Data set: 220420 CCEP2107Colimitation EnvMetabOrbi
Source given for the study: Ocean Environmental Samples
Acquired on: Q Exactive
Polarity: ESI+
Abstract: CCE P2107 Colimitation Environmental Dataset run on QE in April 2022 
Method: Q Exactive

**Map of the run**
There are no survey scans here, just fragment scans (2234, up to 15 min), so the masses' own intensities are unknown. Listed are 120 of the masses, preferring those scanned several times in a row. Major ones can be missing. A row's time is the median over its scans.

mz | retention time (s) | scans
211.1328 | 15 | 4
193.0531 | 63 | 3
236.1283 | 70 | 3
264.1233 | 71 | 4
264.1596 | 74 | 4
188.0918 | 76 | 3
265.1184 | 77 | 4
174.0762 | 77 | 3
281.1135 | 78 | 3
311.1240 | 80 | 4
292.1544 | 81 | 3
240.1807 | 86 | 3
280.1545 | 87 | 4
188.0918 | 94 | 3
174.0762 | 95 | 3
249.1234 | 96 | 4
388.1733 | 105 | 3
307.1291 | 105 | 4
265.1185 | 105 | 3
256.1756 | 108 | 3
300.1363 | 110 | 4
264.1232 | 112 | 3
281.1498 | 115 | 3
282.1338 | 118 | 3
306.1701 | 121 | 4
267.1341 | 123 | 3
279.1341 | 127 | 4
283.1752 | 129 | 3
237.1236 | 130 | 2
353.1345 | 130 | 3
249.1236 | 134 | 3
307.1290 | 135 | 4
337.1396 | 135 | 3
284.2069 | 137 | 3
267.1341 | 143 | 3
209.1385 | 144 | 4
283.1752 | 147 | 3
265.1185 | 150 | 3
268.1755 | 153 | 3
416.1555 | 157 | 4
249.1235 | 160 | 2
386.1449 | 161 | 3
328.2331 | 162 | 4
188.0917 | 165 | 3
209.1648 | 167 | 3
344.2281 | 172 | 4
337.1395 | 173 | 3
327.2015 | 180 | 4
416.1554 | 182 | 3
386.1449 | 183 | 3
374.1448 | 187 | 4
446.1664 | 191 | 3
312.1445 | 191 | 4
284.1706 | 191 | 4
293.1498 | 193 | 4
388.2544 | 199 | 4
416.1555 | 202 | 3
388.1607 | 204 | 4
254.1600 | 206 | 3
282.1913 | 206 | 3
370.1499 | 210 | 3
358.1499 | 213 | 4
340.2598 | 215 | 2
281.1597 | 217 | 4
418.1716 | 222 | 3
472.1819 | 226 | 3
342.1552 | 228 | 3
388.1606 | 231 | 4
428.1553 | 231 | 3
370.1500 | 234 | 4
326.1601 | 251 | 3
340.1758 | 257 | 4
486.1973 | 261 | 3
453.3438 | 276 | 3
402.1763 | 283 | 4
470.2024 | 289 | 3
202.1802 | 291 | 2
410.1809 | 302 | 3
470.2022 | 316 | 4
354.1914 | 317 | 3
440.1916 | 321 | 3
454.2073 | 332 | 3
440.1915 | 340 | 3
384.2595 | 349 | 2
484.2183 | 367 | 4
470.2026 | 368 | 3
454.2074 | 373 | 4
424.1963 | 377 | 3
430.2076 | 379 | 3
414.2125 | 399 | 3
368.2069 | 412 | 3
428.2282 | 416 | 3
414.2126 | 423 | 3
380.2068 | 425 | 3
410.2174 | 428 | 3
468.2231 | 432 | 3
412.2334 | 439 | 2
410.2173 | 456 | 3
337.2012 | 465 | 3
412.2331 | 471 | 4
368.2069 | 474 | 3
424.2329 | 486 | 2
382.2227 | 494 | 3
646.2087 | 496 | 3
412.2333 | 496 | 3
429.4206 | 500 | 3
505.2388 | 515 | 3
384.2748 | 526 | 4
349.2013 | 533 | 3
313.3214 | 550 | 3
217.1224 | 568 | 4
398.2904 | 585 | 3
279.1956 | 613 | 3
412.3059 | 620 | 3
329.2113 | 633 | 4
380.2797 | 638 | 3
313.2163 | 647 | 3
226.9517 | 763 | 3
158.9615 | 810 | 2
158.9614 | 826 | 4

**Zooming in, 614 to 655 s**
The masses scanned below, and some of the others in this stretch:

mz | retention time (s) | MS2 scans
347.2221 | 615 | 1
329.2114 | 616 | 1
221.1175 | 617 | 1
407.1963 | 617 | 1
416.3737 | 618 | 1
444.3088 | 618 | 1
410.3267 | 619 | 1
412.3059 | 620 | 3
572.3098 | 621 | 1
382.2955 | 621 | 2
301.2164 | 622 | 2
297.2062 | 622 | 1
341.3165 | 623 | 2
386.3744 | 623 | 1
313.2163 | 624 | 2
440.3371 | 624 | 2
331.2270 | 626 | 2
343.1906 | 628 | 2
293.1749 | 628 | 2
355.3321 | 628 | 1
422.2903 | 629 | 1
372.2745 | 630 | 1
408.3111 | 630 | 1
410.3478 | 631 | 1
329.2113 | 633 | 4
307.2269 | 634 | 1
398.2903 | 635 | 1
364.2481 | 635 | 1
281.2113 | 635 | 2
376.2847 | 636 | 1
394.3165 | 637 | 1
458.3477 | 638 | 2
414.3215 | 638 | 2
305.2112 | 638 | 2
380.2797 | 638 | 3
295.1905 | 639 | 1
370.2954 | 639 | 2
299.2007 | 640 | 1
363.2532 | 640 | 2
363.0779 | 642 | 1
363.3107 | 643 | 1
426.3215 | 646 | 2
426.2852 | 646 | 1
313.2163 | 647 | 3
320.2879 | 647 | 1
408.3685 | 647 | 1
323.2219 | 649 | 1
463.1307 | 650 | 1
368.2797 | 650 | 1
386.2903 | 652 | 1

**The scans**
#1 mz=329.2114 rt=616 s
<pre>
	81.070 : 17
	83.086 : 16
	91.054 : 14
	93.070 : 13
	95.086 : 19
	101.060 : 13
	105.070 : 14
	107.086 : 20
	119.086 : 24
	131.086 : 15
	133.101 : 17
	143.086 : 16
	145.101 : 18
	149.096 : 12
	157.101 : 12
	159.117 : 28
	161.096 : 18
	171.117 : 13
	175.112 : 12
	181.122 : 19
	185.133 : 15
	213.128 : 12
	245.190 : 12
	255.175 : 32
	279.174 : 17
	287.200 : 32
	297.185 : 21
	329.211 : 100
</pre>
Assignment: Ion formula C21H29O3+; adduct and structure open. (p = 1.00).
Assigned peaks:
  81.070 C6H9+
  83.086 C6H11+
  91.054 C7H7+
  93.070 C7H9+
  95.086 C7H11+
  101.060 C5H9O2+
  105.070 C8H9+
  107.086 C8H11+
  119.086 C9H11+
  131.086 C10H11+
  133.101 C10H13+
  143.086 C11H11+
  145.101 C11H13+
  149.096 C10H13O+
  157.101 C12H13+
  159.117 C12H15+
  161.096 C11H13O+
  171.117 C13H15+
  175.112 C12H15O+
  181.122 C11H17O2+
  185.133 C14H17+
  213.128 C15H17O+
  245.190 C17H25O+ (C4H4O2 lost)
  255.175 C18H23O+ (C3H6O2 lost)
  279.174 C20H23O+
  287.200 C19H27O2+ (C2H2O lost)
  297.185 C20H25O2+ (CH4O lost)
  329.211 precursor

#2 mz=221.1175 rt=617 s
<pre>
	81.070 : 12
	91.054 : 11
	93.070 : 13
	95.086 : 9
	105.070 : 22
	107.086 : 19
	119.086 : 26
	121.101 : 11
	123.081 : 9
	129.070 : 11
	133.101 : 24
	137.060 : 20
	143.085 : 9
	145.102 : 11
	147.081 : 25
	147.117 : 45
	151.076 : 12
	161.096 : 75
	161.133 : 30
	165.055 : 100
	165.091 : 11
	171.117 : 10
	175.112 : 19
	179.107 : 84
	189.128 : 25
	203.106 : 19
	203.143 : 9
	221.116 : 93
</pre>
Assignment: Ion formula C13H17O3+; adduct and structure open. (p = 1.00).
Assigned peaks:
  81.070 C6H9+
  91.054 C7H7+
  93.070 C7H9+
  95.086 C7H11+
  105.070 C8H9+
  107.086 C8H11+
  119.086 C9H11+
  121.101 C9H13+
  123.081 C8H11O+ (C5H6O2 lost)
  129.070 C10H9+ (C3H8O3 lost)
  133.101 C10H13+ (C3H4O3 lost)
  137.060 C8H9O2+ (C5H8O lost)
  143.085 C11H11+ (C2H6O3 lost)
  145.102 C11H13+ (C2H4O3 lost)
  147.081 C10H11O+ (C3H6O2 lost)
  147.117 C11H15+ (C2H2O3 lost)
  151.076 C9H11O2+ (C4H6O lost)
  161.096 C11H13O+ (C2H4O2 lost)
  165.055 C9H9O3+ (C4H8 lost)
  165.091 C10H13O2+ (C3H4O lost)
  175.112 C12H15O+ (CH2O2 lost)
  179.107 C11H15O2+ (C2H2O lost)
  203.106 C13H15O2+ (H2O lost)
  221.116 precursor

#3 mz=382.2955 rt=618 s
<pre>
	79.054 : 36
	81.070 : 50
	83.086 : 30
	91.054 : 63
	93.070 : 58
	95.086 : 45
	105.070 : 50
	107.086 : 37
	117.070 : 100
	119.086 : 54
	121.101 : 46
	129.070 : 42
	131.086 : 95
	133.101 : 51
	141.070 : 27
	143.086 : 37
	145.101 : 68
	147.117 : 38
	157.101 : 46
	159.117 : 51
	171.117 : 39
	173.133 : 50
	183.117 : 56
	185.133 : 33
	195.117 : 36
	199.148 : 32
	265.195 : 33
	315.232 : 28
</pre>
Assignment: Ion formula C22H40NO4+; adduct and structure open. (p = 0.98).
Assigned peaks:
  79.054 C6H7+
  81.070 C6H9+
  83.086 C6H11+
  91.054 C7H7+
  93.070 C7H9+
  95.086 C7H11+
  105.070 C8H9+
  107.086 C8H11+
  117.070 C9H9+
  119.086 C9H11+
  121.101 C9H13+
  129.070 C10H9+
  131.086 C10H11+
  133.101 C10H13+
  141.070 C11H9+
  143.086 C11H11+
  145.101 C11H13+
  147.117 C11H15+
  157.101 C12H13+
  159.117 C12H15+
  171.117 C13H15+
  173.133 C13H17+
  183.117 C14H15+
  185.133 C14H17+
  195.117 C15H15+
  199.148 C15H19+
  265.195 C20H25+
  315.232 C21H31O2+

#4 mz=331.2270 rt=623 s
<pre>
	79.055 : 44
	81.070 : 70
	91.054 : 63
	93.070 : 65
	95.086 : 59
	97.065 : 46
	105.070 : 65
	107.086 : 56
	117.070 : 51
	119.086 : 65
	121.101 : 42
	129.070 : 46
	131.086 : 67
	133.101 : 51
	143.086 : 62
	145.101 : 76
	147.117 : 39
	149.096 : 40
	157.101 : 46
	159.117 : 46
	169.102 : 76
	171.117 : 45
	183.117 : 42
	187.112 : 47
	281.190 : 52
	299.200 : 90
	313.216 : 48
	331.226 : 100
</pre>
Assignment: Ion formula C21H31O3+; adduct and structure open. (p = 1.00).
Assigned peaks:
  79.055 C6H7+
  81.070 C6H9+
  91.054 C7H7+
  93.070 C7H9+
  95.086 C7H11+
  97.065 C6H9O+
  105.070 C8H9+
  107.086 C8H11+
  117.070 C9H9+
  119.086 C9H11+
  121.101 C9H13+
  129.070 C10H9+
  131.086 C10H11+
  133.101 C10H13+
  143.086 C11H11+
  145.101 C11H13+
  147.117 C11H15+
  149.096 C10H13O+
  157.101 C12H13+
  159.117 C12H15+
  169.102 C13H13+
  171.117 C13H15+
  183.117 C14H15+
  187.112 C13H15O+
  281.190 C20H25O+
  299.200 C20H27O2+ (CH4O lost)
  313.216 C21H29O2+ (H2O lost)
  331.226 precursor

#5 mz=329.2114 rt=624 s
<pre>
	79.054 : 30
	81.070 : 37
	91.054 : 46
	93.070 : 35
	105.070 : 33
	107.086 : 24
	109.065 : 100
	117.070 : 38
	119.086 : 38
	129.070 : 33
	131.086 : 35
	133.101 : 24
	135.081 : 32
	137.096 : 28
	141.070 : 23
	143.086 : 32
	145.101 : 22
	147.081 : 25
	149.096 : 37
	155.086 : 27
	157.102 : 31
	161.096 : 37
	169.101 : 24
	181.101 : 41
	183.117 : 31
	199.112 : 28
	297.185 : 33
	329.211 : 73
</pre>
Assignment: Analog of Gestodene (C#CC1(O)C=CC2C3CCC4=CC(=O)CCC4C3CCC21CC); mass difference +18.0106, +H2O. Ion formula C21H29O3+. The scaffold is a hypothesis.
Assigned peaks:
  79.054 C6H7+
  81.070 C6H9+
  91.054 C7H7+
  93.070 C7H9+
  105.070 C8H9+
  107.086 C8H11+
  109.065 C7H9O+
  117.070 C9H9+
  119.086 C9H11+
  129.070 C10H9+
  131.086 C10H11+
  133.101 C10H13+
  135.081 C9H11O+
  137.096 C9H13O+
  141.070 C11H9+
  143.086 C11H11+
  145.101 C11H13+
  147.081 C10H11O+
  149.096 C10H13O+
  155.086 C12H11+
  157.102 C12H13+
  161.096 C11H13O+
  169.101 C13H13+
  181.101 C14H13+
  183.117 C14H15+
  199.112 C14H15O+
  329.211 precursor

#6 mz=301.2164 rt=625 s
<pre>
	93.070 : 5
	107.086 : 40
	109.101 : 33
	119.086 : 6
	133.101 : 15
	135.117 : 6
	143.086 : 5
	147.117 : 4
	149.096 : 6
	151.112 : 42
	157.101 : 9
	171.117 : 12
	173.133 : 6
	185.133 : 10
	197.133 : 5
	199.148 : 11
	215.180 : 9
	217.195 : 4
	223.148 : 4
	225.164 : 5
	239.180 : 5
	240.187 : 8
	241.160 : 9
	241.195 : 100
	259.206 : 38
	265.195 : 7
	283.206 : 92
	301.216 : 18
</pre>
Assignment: Ion formula C20H29O2+; adduct and structure open. (p = 1.00).
Assigned peaks:
  93.070 C7H9+
  107.086 C8H11+
  109.101 C8H13+
  119.086 C9H11+
  133.101 C10H13+
  135.117 C10H15+
  143.086 C11H11+
  147.117 C11H15+
  149.096 C10H13O+
  151.112 C10H15O+
  157.101 C12H13+
  171.117 C13H15+
  173.133 C13H17+
  185.133 C14H17+
  197.133 C15H17+
  199.148 C15H19+
  215.180 C16H23+ (C4H6O2 lost)
  217.195 C16H25+ (C4H4O2 lost)
  223.148 C17H19+
  225.164 C17H21+ (C3H8O2 lost)
  239.180 C18H23+ (C2H6O2 lost)
  241.160 C17H21O+ (C3H8O lost)
  241.195 C18H25+ (C2H4O2 lost)
  259.206 C18H27O+ (C2H2O lost)
  265.195 C20H25+ (2 H2O lost)
  283.206 C20H27O+ (H2O lost)
  301.216 precursor

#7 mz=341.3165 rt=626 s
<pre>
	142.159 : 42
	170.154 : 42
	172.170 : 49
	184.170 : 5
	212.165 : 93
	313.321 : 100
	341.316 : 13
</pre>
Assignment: Ion formula C20H41N2O2+; adduct and structure open. (p = 1.00).
Assigned peaks:
  142.159 C9H20N+
  170.154 C10H20NO+
  172.170 C10H22NO+
  184.170 C11H22NO+
  212.165 C12H22NO2+
  313.321 C19H41N2O+ (CO lost)
  341.316 precursor

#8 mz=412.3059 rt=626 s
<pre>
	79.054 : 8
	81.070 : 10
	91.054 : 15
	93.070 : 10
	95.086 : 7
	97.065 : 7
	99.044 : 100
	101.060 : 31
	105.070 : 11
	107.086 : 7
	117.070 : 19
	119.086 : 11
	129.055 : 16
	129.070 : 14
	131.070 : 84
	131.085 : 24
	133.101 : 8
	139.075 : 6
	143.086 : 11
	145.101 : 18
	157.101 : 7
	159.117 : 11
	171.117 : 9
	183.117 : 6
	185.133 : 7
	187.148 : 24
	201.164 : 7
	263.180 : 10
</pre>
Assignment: Ion formula C23H42NO5+; adduct and structure open. (p = 0.99).
Assigned peaks:
  79.054 C6H7+
  81.070 C6H9+
  91.054 C7H7+
  93.070 C7H9+
  95.086 C7H11+
  97.065 C6H9O+
  99.044 C5H7O2+
  101.060 C5H9O2+
  105.070 C8H9+
  107.086 C8H11+
  117.070 C9H9+
  119.086 C9H11+
  129.055 C6H9O3+
  129.070 C10H9+
  131.070 C6H11O3+
  131.085 C10H11+
  133.101 C10H13+
  139.075 C8H11O2+
  143.086 C11H11+
  145.101 C11H13+
  157.101 C12H13+
  159.117 C12H15+
  171.117 C13H15+
  183.117 C14H15+
  185.133 C14H17+
  187.148 C14H19+
  201.164 C15H21+

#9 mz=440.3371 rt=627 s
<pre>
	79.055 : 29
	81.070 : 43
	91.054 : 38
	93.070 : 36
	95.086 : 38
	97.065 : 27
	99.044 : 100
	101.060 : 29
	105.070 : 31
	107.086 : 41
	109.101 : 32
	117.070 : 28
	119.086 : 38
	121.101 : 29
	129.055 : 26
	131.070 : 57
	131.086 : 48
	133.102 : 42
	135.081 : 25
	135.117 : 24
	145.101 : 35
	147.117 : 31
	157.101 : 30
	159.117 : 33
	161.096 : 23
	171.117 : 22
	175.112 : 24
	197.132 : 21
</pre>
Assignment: Ion C25H46NO5+, likely [M+NH4]+ of C25H42O5; structure open. (p = 0.87).
Assigned peaks:
  79.055 C6H7+
  81.070 C6H9+
  91.054 C7H7+
  93.070 C7H9+
  95.086 C7H11+
  97.065 C6H9O+
  99.044 C5H7O2+
  101.060 C5H9O2+
  105.070 C8H9+
  107.086 C8H11+
  109.101 C8H13+
  117.070 C9H9+
  119.086 C9H11+
  121.101 C9H13+
  129.055 C6H9O3+
  131.070 C6H11O3+
  131.086 C10H11+
  133.102 C10H13+
  135.081 C9H11O+
  135.117 C10H15+
  145.101 C11H13+
  147.117 C11H15+
  157.101 C12H13+
  159.117 C12H15+
  161.096 C11H13O+
  171.117 C13H15+
  175.112 C12H15O+
  197.132 C15H17+

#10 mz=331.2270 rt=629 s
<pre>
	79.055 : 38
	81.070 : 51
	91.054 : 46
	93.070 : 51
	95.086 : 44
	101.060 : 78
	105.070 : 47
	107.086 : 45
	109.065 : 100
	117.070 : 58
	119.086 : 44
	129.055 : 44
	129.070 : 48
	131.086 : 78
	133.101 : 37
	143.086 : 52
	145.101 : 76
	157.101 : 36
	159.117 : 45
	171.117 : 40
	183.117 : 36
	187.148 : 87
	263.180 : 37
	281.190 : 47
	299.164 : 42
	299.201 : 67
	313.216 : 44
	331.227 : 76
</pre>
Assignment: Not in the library, but it fragments like nandrolone (CC12CCC3C4=C(CCC3C1CCC2O)CC(=O)CC4) offset by +56.0262 = +C3H4O. Ion C21H31O3+, neutral C21H30O3. Treat the relationship as a lead only.
Assigned peaks:
  79.055 C6H7+
  81.070 C6H9+
  91.054 C7H7+
  93.070 C7H9+
  95.086 C7H11+
  105.070 C8H9+
  107.086 C8H11+
  109.065 C7H9O+
  117.070 C9H9+
  119.086 C9H11+
  129.070 C10H9+
  131.086 C10H11+
  133.101 C10H13+
  143.086 C11H11+
  145.101 C11H13+
  157.101 C12H13+
  159.117 C12H15+
  171.117 C13H15+
  183.117 C14H15+
  187.148 C14H19+
  313.216 C21H29O2+ (H2O lost)
  331.227 precursor

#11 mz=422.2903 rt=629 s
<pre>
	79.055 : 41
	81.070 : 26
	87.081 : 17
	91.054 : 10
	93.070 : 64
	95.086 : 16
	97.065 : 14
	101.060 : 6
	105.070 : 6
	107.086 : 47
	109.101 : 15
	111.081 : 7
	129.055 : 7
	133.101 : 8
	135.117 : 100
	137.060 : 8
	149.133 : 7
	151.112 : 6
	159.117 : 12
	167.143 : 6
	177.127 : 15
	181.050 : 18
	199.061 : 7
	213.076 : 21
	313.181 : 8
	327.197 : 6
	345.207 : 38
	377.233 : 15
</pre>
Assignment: Ion formula probably C24H40NO5+. The call may need more than this one scan. (p = 0.62).
Assigned peaks:
  79.055 C6H7+
  81.070 C6H9+
  87.081 C5H11O+
  91.054 C7H7+
  93.070 C7H9+
  95.086 C7H11+
  97.065 C6H9O+
  101.060 C5H9O2+
  105.070 C8H9+
  107.086 C8H11+
  109.101 C8H13+
  111.081 C7H11O+
  129.055 C6H9O3+
  133.101 C10H13+
  135.117 C10H15+
  137.060 C8H9O2+
  149.133 C11H17+
  151.112 C10H15O+
  159.117 C12H15+
  167.143 C11H19O+
  177.127 C12H17O+
  181.050 C9H9O4+
  199.061 C9H11O5+
  213.076 C10H13O5+
  345.207 C21H29O4+
  377.233 C22H33O5+ (C2H7N lost)

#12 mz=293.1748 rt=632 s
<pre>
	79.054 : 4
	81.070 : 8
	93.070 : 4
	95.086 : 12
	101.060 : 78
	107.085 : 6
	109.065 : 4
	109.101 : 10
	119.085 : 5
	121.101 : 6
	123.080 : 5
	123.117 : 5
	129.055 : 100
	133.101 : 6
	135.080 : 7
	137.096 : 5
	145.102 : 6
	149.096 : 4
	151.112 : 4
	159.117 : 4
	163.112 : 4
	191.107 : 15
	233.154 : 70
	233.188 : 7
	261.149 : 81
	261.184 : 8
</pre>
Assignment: Ion C17H25O4+, likely [M+H]+ of C17H24O4; structure open. (p = 0.97).
Ranked candidates for C17H24O4 [M+H]+:
  0.11 COC(=O)CCCC(=O)c1cc(C(C)C)c(OC)cc1C
  0.06 methyl 5-(4-ethoxy-2,3,6-trimethylphenyl)-5-oxopentanoate, CCOc1cc(C)c(C(=O)CCCC(=O)OC)c(C)c1C
  0.83 not listed
Assigned peaks:
  79.054 C6H7+
  81.070 C6H9+
  93.070 C7H9+
  95.086 C7H11+
  101.060 C5H9O2+
  107.085 C8H11+
  109.065 C7H9O+
  109.101 C8H13+
  119.085 C9H11+
  121.101 C9H13+
  123.080 C8H11O+
  123.117 C9H15+
  129.055 C6H9O3+
  133.101 C10H13+
  135.080 C9H11O+
  137.096 C9H13O+
  145.102 C11H13+
  149.096 C10H13O+
  151.112 C10H15O+
  159.117 C12H15+
  163.112 C11H15O+
  191.107 C12H15O2+
  233.154 C15H21O2+ (C2H4O2 lost)
  261.149 C16H21O3+ (CH4O lost)

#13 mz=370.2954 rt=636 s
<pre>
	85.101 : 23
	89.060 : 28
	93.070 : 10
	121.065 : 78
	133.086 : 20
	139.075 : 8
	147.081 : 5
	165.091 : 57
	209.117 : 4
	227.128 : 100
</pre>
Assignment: Ion C21H40NO4+, likely [M+NH4]+ of C21H36O4; structure open. (p = 0.99).
Ranked candidates for C21H36O4 [M+NH4]+:
  0.29 CCCCCCC(C)(C)c1ccc(OCCOCCOCCO)cc1
  0.71 not listed
Assigned peaks:
  85.101 C6H13+
  93.070 C7H9+
  121.065 C8H9O+
  139.075 C8H11O2+
  147.081 C10H11O+
  165.091 C10H13O2+
  227.128 C12H19O4+

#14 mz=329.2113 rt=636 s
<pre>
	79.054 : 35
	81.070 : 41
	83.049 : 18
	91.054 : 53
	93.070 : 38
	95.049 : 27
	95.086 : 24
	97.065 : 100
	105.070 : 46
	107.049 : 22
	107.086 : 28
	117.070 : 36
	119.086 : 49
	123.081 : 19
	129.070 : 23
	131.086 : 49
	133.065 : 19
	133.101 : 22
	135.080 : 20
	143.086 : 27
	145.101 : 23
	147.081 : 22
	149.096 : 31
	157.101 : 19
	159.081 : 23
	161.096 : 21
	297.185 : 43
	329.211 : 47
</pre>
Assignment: Ion formula C21H29O3+; adduct and structure open. (p = 1.00).
Assigned peaks:
  79.054 C6H7+
  81.070 C6H9+
  83.049 C5H7O+
  91.054 C7H7+
  93.070 C7H9+
  95.049 C6H7O+
  95.086 C7H11+
  97.065 C6H9O+
  105.070 C8H9+
  107.049 C7H7O+
  107.086 C8H11+
  117.070 C9H9+
  119.086 C9H11+
  123.081 C8H11O+
  129.070 C10H9+
  131.086 C10H11+
  133.065 C9H9O+
  133.101 C10H13+
  135.080 C9H11O+
  143.086 C11H11+
  145.101 C11H13+
  147.081 C10H11O+
  149.096 C10H13O+
  157.101 C12H13+
  159.081 C11H11O+
  161.096 C11H13O+
  297.185 C20H25O2+ (CH4O lost)
  329.211 precursor

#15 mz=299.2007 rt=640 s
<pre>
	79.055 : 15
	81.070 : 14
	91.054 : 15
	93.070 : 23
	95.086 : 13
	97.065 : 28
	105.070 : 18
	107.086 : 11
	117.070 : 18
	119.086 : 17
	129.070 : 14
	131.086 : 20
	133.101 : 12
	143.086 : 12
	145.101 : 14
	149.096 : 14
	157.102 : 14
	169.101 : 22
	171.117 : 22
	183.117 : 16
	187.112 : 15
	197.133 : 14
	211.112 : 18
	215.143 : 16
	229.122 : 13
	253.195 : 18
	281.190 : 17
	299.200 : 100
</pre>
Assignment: Ion formula C20H27O2+; adduct and structure open. (p = 1.00).
Assigned peaks:
  79.055 C6H7+
  81.070 C6H9+
  91.054 C7H7+
  93.070 C7H9+
  95.086 C7H11+
  97.065 C6H9O+
  105.070 C8H9+
  107.086 C8H11+
  117.070 C9H9+
  119.086 C9H11+
  129.070 C10H9+
  131.086 C10H11+
  133.101 C10H13+
  143.086 C11H11+
  145.101 C11H13+
  149.096 C10H13O+
  157.102 C12H13+
  169.101 C13H13+
  171.117 C13H15+
  183.117 C14H15+
  187.112 C13H15O+
  197.133 C15H17+
  211.112 C15H15O+ (C5H12O lost)
  215.143 C15H19O+ (C5H8O lost)
  229.122 C15H17O2+ (C5H10 lost)
  253.195 C19H25+ (CH2O2 lost)
  281.190 C20H25O+ (H2O lost)
  299.200 precursor

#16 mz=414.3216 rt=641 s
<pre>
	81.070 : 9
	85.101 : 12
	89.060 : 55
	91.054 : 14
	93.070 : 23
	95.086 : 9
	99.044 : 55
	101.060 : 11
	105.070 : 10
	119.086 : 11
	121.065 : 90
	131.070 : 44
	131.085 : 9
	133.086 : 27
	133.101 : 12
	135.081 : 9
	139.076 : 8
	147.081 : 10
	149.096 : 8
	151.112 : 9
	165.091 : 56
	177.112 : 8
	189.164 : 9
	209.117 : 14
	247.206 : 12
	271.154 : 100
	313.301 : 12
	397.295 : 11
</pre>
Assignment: Ion formula C23H44NO5+; adduct and structure open. (p = 1.00).
Assigned peaks:
  81.070 C6H9+
  85.101 C6H13+
  91.054 C7H7+
  93.070 C7H9+
  95.086 C7H11+
  99.044 C5H7O2+
  101.060 C5H9O2+
  105.070 C8H9+
  119.086 C9H11+
  121.065 C8H9O+
  131.070 C6H11O3+
  131.085 C10H11+
  133.101 C10H13+
  135.081 C9H11O+
  139.076 C8H11O2+
  147.081 C10H11O+
  149.096 C10H13O+
  151.112 C10H15O+
  165.091 C10H13O2+
  189.164 C14H21+
  209.117 C12H17O3+
  271.154 C14H23O5+
  397.295 C23H41O5+ (NH3 lost)

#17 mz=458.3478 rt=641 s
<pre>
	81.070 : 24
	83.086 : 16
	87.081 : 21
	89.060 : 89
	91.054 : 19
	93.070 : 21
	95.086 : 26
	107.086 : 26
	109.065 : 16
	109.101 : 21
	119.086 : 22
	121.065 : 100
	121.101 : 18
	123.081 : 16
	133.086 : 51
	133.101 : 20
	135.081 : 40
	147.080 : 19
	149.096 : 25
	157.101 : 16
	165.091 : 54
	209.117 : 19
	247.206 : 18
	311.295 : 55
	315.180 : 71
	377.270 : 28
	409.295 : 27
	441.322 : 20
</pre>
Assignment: Ion formula C25H48NO6+; adduct and structure open. (p = 0.99).
Assigned peaks:
  81.070 C6H9+
  83.086 C6H11+
  87.081 C5H11O+
  91.054 C7H7+
  93.070 C7H9+
  95.086 C7H11+
  107.086 C8H11+
  109.065 C7H9O+
  109.101 C8H13+
  119.086 C9H11+
  121.065 C8H9O+
  121.101 C9H13+
  123.081 C8H11O+
  133.101 C10H13+
  135.081 C9H11O+
  147.080 C10H11O+
  149.096 C10H13O+
  157.101 C12H13+
  165.091 C10H13O2+
  209.117 C12H17O3+
  247.206 C17H27O+
  311.295 C20H39O2+
  315.180 C16H27O6+
  409.295 C24H41O5+
  441.322 C25H45O6+ (NH3 lost)

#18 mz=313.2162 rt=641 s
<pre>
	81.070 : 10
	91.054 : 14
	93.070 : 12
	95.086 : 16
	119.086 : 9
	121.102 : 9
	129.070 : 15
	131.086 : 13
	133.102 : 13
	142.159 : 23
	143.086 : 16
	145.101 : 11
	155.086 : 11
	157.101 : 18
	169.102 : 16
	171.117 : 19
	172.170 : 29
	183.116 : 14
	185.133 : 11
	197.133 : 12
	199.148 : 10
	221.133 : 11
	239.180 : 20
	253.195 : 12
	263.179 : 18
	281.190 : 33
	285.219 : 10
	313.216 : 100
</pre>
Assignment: Ion formula C21H29O2+; adduct and structure open. (p = 1.00).
Assigned peaks:
  81.070 C6H9+
  91.054 C7H7+
  93.070 C7H9+
  95.086 C7H11+
  119.086 C9H11+
  121.102 C9H13+
  129.070 C10H9+
  131.086 C10H11+
  133.102 C10H13+
  143.086 C11H11+
  145.101 C11H13+
  155.086 C12H11+
  157.101 C12H13+
  169.102 C13H13+
  171.117 C13H15+
  183.116 C14H15+
  185.133 C14H17+
  197.133 C15H17+
  199.148 C15H19+
  239.180 C18H23+ (C3H6O2 lost)
  253.195 C19H25+ (C2H4O2 lost)
  263.179 C20H23+
  281.190 C20H25O+ (CH4O lost)
  313.216 precursor

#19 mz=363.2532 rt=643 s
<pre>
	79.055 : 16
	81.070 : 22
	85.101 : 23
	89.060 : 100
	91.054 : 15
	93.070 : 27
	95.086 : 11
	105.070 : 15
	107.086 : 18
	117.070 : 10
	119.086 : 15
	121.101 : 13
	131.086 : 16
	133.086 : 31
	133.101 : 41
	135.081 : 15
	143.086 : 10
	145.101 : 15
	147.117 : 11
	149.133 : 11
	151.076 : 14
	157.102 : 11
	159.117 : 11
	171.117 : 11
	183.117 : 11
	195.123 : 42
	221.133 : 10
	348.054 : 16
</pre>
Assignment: Ion C22H35O4+, likely [M+H]+ of C22H34O4; structure open. (p = 0.95).
Assigned peaks:
  79.055 C6H7+
  81.070 C6H9+
  85.101 C6H13+
  91.054 C7H7+
  93.070 C7H9+
  95.086 C7H11+
  105.070 C8H9+
  107.086 C8H11+
  117.070 C9H9+
  119.086 C9H11+
  121.101 C9H13+
  131.086 C10H11+
  133.101 C10H13+
  135.081 C9H11O+
  143.086 C11H11+
  145.101 C11H13+
  147.117 C11H15+
  149.133 C11H17+
  151.076 C9H11O2+
  157.102 C12H13+
  159.117 C12H15+
  171.117 C13H15+
  183.117 C14H15+

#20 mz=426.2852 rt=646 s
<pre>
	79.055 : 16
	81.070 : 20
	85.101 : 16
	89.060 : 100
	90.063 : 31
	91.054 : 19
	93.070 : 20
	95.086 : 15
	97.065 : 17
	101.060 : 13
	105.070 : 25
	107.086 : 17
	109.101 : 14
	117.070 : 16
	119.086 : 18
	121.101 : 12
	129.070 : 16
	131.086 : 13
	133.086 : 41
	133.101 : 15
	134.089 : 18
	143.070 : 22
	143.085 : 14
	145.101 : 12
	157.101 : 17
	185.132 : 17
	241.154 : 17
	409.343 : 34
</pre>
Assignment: Ion formula probably C23H40NO6+. (p = 0.63).
Assigned peaks:
  79.055 C6H7+
  81.070 C6H9+
  85.101 C6H13+
  91.054 C7H7+
  93.070 C7H9+
  95.086 C7H11+
  97.065 C6H9O+
  101.060 C5H9O2+
  105.070 C8H9+
  107.086 C8H11+
  109.101 C8H13+
  117.070 C9H9+
  119.086 C9H11+
  121.101 C9H13+
  129.070 C10H9+
  131.086 C10H11+
  133.101 C10H13+
  143.070 C7H11O3+
  143.085 C11H11+
  145.101 C11H13+
  157.101 C12H13+
  185.132 C14H17+

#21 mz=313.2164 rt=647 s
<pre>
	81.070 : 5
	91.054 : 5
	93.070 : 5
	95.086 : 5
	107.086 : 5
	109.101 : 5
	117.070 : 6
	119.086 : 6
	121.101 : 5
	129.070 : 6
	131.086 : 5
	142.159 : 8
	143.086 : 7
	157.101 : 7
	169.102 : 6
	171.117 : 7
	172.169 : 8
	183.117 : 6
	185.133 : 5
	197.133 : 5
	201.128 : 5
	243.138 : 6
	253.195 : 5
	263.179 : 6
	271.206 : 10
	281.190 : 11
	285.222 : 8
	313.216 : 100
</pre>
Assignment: Ion formula C21H29O2+; adduct and structure open. (p = 1.00).
Assigned peaks:
  81.070 C6H9+
  91.054 C7H7+
  93.070 C7H9+
  95.086 C7H11+
  107.086 C8H11+
  109.101 C8H13+
  117.070 C9H9+
  119.086 C9H11+
  121.101 C9H13+
  129.070 C10H9+
  131.086 C10H11+
  143.086 C11H11+
  157.101 C12H13+
  169.102 C13H13+
  171.117 C13H15+
  183.117 C14H15+
  185.133 C14H17+
  197.133 C15H17+
  201.128 C14H17O+
  243.138 C16H19O2+ (C5H10 lost)
  253.195 C19H25+ (C2H4O2 lost)
  263.179 C20H23+
  271.206 C19H27O+ (C2H2O lost)
  281.190 C20H25O+ (CH4O lost)
  285.222 C20H29O+ (CO lost)
  313.216 precursor

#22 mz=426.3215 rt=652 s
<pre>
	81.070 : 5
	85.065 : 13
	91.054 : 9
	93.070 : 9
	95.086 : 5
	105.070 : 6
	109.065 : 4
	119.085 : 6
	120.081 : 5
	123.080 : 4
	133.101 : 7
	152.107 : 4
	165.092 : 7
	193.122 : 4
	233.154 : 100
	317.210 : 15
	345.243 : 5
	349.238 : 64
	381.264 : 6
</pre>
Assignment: Ion C24H44NO5+, likely [M+NH4]+ of C24H40O5; structure open. (p = 0.78).
Assigned peaks:
  81.070 C6H9+
  85.065 C5H9O+
  91.054 C7H7+
  93.070 C7H9+
  95.086 C7H11+
  105.070 C8H9+
  109.065 C7H9O+
  119.085 C9H11+
  123.080 C8H11O+
  133.101 C10H13+
  152.107 C9H14NO+
  165.092 C10H13O2+
  193.122 C12H17O2+
  233.154 C15H21O2+
  345.243 C22H33O3+
  349.238 C21H33O4+
  381.264 C22H37O5+ (C2H7N lost)

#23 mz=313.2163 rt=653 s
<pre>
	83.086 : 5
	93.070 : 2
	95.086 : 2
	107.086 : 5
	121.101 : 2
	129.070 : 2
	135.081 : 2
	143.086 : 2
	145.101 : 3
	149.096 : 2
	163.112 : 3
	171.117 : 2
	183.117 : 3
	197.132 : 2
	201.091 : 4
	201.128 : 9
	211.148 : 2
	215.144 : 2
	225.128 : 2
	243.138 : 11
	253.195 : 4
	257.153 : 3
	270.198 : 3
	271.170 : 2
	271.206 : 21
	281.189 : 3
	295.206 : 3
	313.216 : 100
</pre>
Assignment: Ion formula C21H29O2+; adduct and structure open. (p = 1.00).
Assigned peaks:
  83.086 C6H11+
  93.070 C7H9+
  95.086 C7H11+
  107.086 C8H11+
  121.101 C9H13+
  129.070 C10H9+
  135.081 C9H11O+
  143.086 C11H11+
  145.101 C11H13+
  149.096 C10H13O+
  163.112 C11H15O+
  171.117 C13H15+
  183.117 C14H15+
  197.132 C15H17+
  201.091 C13H13O2+
  201.128 C14H17O+
  211.148 C16H19+
  215.144 C15H19O+ (C6H10O lost)
  225.128 C16H17O+ (C5H12O lost)
  243.138 C16H19O2+ (C5H10 lost)
  253.195 C19H25+ (C2H4O2 lost)
  257.153 C17H21O2+ (C4H8 lost)
  270.198 C19H26O+•
  271.170 C18H23O2+ (C3H6 lost)
  271.206 C19H27O+ (C2H2O lost)
  281.189 C20H25O+ (CH4O lost)
  295.206 C21H27O+ (H2O lost)
  313.216 precursor

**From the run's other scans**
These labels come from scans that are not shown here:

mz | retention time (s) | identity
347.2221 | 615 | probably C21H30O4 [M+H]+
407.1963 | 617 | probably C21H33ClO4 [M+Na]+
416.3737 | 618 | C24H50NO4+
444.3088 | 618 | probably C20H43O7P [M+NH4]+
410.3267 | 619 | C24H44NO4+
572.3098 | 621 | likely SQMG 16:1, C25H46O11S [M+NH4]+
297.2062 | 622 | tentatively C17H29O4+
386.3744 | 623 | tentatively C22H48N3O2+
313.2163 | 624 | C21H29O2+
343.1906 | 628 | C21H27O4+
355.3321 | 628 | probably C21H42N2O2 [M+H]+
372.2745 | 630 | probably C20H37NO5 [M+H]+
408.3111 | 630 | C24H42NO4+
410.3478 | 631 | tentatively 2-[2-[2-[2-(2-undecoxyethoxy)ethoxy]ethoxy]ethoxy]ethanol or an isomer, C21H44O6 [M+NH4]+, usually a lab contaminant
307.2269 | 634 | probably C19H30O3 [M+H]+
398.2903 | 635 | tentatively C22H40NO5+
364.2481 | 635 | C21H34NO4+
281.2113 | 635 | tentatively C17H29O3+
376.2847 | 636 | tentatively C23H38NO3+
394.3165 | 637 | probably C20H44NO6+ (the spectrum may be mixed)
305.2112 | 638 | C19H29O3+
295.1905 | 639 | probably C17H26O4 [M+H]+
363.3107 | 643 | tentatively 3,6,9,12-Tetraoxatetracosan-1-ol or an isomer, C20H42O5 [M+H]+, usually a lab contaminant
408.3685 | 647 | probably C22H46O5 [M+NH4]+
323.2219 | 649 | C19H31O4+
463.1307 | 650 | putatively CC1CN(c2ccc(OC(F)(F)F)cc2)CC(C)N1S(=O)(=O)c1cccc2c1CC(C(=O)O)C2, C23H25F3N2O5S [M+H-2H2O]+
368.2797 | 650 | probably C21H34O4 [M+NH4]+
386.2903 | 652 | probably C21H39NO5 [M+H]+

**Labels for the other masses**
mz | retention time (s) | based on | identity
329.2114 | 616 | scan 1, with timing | probably [M+H-H2O]+ of the molecule that gives 347.2221 (C21H30O4)
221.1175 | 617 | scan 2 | C13H17O3+
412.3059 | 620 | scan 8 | C23H42NO5+
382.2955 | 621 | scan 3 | C22H40NO4+
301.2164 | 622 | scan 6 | C20H29O2+
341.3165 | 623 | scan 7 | C20H41N2O2+
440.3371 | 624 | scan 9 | probably C25H42O5 [M+NH4]+
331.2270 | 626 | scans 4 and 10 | C21H31O3+
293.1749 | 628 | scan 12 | probably C17H24O4 [M+H]+
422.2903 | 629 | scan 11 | tentatively C24H40NO5+
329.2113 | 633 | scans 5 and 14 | C21H29O3+
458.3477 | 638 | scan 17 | C25H48NO6+, in a PEG-type series, so probably a contaminant
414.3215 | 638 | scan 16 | C23H44NO5+, in a PEG-type series, so probably a contaminant
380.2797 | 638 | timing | probably [M+NH4]+ of the molecule that gives 363.2532 (C22H34O4)
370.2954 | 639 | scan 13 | probably C21H36O4 [M+NH4]+, in a PEG-type series, so probably a contaminant
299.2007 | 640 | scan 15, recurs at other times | C20H27O2+ (perhaps background, or a peak's tail)
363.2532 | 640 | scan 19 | probably C22H34O4 [M+H]+
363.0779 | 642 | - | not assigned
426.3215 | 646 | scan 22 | probably C24H40O5 [M+NH4]+
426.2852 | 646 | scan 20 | tentatively C23H40NO6+
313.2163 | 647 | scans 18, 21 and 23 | C21H29O2+
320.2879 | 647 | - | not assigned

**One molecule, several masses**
- At 615 s, 2 masses probably come from one molecule, C21H30O4: 347.2221 [M+H]+ and 329.2114 [M+H-H2O]+.
- At 640 s, 2 masses probably come from one molecule, C22H34O4: 363.2532 [M+H]+ and 380.2797 [M+NH4]+.